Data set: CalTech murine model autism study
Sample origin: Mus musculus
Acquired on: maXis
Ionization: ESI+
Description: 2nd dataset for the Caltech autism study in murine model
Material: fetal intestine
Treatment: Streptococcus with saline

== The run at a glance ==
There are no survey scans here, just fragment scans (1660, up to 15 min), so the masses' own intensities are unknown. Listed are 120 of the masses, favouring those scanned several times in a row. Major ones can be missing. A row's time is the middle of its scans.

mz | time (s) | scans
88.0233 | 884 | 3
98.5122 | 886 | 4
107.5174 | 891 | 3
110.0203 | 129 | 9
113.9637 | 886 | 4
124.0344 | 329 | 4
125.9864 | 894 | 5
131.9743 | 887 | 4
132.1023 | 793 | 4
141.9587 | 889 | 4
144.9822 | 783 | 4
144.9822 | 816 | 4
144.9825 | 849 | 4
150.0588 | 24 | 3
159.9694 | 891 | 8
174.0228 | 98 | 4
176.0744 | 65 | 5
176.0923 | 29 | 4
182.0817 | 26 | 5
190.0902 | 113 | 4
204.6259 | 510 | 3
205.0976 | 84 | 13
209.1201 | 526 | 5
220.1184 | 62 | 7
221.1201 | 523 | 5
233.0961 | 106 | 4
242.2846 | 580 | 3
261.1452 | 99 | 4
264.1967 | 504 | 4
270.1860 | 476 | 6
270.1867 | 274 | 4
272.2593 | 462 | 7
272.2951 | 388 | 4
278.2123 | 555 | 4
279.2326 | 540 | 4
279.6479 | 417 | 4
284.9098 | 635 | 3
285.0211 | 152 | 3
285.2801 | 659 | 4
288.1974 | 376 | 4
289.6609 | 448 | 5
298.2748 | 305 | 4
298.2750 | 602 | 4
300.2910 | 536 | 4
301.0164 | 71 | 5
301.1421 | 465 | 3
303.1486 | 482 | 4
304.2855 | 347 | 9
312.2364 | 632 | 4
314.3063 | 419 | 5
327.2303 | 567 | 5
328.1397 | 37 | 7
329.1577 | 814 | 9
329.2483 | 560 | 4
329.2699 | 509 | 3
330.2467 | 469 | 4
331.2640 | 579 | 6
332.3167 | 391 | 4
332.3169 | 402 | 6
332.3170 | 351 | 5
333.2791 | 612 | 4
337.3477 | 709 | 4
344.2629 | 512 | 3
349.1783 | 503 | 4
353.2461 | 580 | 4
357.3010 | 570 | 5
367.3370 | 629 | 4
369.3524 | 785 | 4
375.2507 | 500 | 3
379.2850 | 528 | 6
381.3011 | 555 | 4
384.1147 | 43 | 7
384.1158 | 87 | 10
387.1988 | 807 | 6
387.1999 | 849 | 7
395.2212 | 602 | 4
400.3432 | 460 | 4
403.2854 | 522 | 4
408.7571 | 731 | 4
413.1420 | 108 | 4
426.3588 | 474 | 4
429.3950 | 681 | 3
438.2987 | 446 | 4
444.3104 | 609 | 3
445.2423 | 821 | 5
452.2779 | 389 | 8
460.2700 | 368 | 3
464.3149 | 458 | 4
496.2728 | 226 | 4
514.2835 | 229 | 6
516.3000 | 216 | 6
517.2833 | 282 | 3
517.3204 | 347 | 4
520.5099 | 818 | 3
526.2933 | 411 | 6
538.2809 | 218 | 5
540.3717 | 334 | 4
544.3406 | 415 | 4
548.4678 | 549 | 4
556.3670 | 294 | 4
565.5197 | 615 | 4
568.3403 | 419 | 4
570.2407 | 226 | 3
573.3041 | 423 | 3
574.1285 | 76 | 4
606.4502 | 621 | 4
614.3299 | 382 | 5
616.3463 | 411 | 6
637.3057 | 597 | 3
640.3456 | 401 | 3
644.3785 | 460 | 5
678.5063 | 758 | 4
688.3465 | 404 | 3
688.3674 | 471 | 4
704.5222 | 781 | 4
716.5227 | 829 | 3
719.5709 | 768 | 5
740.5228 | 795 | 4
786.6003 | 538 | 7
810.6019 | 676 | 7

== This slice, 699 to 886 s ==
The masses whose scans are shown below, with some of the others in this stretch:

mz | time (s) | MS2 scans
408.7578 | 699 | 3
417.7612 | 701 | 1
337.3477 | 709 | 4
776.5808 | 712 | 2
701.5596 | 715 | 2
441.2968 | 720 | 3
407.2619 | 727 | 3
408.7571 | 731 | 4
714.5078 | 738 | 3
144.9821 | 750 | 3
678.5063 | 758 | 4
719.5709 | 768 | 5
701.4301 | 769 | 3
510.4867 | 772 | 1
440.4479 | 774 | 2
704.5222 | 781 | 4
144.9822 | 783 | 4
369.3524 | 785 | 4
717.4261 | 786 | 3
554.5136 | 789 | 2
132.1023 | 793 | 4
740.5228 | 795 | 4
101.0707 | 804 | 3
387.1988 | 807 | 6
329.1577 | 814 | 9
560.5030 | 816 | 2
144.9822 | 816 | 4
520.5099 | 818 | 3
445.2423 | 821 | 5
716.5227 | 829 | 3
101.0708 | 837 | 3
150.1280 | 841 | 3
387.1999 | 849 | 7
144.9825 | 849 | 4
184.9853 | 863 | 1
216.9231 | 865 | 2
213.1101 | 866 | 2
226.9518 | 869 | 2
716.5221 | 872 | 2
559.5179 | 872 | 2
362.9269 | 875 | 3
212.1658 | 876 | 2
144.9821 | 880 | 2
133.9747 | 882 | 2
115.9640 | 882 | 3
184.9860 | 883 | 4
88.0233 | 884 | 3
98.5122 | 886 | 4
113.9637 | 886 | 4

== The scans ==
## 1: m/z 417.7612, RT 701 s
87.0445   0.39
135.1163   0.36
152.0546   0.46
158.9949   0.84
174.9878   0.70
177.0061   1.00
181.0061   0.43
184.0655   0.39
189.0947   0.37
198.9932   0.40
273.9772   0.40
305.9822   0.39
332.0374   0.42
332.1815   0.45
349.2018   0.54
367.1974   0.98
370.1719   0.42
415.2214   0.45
By mass alone: 135.1163 C10H15+, 87.0445 C4H7O2+.

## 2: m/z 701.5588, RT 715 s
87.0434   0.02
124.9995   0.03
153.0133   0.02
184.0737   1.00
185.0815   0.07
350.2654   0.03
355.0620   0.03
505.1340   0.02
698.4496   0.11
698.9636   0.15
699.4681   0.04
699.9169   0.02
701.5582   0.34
Lipid: SM 34:2;O2 (C39H77N2O6P, [M+H]+).
Assigned peaks: 701.5582 C39H78N2O6P+ (precursor) | 184.0737 C5H15NO4P+

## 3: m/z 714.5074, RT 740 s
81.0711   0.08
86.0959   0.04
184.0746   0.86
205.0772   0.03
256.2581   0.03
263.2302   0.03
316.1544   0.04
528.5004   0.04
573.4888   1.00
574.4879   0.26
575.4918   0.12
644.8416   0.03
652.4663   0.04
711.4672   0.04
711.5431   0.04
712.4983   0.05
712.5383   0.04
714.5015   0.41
The ion is C39H73NO8P+. Estimated probability 1.00.
Assigned peaks: 714.5015 C39H73NO8P+ (precursor) | 573.4888 C37H65O4+ | 184.0746 C5H15NO4P+

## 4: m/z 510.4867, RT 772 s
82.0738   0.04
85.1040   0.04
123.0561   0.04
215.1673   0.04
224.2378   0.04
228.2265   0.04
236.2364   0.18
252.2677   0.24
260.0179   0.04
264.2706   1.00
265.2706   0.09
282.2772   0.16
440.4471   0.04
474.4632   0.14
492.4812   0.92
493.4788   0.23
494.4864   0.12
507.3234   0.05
Tentatively the lipid Cer 32:1;O2 (C32H63NO3, [M+H]+). A better scan would help confirm this. Estimated probability 0.63.
Assigned peaks: 492.4812 C32H62NO2+ (loss of H2O) | 264.2706 C18H34N+

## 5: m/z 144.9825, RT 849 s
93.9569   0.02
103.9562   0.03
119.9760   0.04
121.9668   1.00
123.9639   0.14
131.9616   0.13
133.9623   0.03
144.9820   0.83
Reads as inorganic or metal-containing ion. Estimated probability 0.80.

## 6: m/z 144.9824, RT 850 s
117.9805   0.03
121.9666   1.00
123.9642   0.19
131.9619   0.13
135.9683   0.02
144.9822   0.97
Reads as inorganic or metal-containing ion. Estimated probability 0.80.

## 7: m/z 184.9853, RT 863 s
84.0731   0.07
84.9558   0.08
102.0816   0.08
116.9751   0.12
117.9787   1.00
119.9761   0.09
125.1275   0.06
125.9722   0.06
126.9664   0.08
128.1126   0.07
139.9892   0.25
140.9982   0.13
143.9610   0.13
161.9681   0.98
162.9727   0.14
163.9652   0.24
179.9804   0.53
Reads as inorganic or metal-containing ion. Estimated probability 0.80.

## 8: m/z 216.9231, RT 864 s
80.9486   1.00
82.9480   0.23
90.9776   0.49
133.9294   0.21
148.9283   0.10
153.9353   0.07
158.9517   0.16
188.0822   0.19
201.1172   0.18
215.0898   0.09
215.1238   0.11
Probably not a sample metabolite as such: salt cluster ion, C2O2ClF3Na3+. Estimated probability 0.97.

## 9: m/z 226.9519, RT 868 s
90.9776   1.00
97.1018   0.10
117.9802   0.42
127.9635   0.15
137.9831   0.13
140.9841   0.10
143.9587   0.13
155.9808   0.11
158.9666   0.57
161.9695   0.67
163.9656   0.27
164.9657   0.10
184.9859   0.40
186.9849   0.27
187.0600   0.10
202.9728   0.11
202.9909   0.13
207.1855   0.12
Reads as salt cluster ion. Estimated probability 0.80.

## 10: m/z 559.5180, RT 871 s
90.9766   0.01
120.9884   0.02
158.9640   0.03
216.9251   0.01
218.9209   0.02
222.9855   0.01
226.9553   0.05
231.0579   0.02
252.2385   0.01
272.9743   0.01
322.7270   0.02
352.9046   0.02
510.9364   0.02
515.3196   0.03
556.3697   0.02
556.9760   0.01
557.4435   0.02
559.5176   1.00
Reads as inorganic or metal-containing ion. Estimated probability 0.65.

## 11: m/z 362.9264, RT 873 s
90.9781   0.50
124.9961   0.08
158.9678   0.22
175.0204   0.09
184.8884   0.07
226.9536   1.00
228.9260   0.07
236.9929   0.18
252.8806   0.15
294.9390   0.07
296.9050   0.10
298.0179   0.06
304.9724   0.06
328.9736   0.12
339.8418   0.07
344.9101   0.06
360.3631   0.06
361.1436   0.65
Reads as salt cluster ion. Estimated probability 0.65.

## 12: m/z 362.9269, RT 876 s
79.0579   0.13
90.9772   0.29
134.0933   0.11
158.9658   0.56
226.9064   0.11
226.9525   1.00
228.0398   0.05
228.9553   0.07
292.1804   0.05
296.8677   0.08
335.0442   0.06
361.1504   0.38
Reads as salt cluster ion. Estimated probability 0.80.

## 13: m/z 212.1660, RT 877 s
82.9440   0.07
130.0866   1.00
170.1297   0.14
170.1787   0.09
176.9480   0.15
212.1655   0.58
Likely formula C12H21NO2 ([M+H]+, ion C12H22NO2+). Estimated probability 0.79.
Assigned peaks: 212.1655 C12H22NO2+ (precursor) | 130.0866 C6H12NO2+ (loss of C6H10)

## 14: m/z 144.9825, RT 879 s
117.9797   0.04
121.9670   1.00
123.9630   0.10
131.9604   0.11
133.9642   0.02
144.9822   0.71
Reads as inorganic or metal-containing ion. Estimated probability 0.80.

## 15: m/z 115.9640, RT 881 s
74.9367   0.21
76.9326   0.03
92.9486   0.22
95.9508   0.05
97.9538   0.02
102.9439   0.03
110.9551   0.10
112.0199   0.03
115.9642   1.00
Reads as inorganic or metal-containing ion. Estimated probability 0.80.

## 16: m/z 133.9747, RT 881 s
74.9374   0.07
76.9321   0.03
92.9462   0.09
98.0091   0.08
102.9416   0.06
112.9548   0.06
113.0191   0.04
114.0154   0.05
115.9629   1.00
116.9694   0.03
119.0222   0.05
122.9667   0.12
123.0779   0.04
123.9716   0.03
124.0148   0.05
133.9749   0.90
Reads as inorganic or metal-containing ion. Estimated probability 0.80.

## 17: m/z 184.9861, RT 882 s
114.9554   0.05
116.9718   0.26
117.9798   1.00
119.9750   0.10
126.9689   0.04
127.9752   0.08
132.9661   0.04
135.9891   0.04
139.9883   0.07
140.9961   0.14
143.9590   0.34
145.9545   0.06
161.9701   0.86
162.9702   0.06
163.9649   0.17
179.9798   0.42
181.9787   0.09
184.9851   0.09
Reads as inorganic or metal-containing ion. Estimated probability 0.80.

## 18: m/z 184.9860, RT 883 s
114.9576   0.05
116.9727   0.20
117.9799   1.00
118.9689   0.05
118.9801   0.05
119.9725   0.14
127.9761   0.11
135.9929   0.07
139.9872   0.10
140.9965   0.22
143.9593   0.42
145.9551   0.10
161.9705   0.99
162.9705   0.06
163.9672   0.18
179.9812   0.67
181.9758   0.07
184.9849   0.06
Reads as inorganic or metal-containing ion. Estimated probability 0.80.

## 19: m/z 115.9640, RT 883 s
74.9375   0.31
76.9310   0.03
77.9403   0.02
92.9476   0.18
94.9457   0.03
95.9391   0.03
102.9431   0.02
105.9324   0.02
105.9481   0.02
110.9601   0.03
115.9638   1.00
Reads as inorganic or metal-containing ion. Estimated probability 0.80.

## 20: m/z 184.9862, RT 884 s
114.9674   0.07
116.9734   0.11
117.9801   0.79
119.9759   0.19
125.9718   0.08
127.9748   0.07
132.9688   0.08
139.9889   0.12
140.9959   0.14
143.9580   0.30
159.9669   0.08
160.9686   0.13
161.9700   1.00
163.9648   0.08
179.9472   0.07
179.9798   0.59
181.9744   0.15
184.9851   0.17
Reads as inorganic or metal-containing ion. Estimated probability 0.80.

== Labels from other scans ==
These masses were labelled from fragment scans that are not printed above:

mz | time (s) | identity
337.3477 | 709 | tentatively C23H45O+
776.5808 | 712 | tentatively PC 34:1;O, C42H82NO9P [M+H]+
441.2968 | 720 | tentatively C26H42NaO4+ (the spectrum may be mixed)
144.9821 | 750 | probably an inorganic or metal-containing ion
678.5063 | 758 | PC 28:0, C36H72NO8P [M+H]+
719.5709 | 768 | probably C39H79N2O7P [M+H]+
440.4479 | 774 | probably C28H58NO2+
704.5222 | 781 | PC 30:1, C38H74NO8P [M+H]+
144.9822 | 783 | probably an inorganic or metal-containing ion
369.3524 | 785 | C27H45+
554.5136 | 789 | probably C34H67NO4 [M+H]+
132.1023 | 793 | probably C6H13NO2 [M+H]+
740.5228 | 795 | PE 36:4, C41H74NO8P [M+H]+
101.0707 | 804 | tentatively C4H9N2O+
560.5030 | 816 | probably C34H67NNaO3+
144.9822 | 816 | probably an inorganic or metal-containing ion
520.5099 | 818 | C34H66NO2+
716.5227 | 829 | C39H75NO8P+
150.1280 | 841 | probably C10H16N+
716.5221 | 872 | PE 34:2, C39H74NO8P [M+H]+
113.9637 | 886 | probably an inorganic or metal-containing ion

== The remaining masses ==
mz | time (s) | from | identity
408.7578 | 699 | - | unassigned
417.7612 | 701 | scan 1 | unassigned
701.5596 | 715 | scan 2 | SM 34:2;O2, C39H77N2O6P [M+H]+
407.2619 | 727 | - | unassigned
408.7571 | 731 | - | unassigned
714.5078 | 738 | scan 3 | C39H73NO8P+
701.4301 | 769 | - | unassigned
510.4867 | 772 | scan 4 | tentatively Cer 32:1;O2, C32H63NO3 [M+H]+
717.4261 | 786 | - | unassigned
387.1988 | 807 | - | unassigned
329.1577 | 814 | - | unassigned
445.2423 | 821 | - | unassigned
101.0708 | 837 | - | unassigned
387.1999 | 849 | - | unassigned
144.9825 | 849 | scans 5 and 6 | probably an inorganic or metal-containing ion
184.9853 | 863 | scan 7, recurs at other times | probably an inorganic or metal-containing ion (perhaps background, or a peak's tail)
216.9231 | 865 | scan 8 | probably a salt cluster ion
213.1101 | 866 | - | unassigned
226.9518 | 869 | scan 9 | probably a salt cluster ion
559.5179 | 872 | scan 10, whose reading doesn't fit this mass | unassigned
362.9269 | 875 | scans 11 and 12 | probably a salt cluster ion
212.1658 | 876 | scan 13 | probably C12H21NO2 [M+H]+
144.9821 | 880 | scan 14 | probably an inorganic or metal-containing ion
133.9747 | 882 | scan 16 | probably an inorganic or metal-containing ion
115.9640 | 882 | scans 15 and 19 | probably an inorganic or metal-containing ion
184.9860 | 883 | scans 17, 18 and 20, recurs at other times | probably an inorganic or metal-containing ion (perhaps background, or a peak's tail)
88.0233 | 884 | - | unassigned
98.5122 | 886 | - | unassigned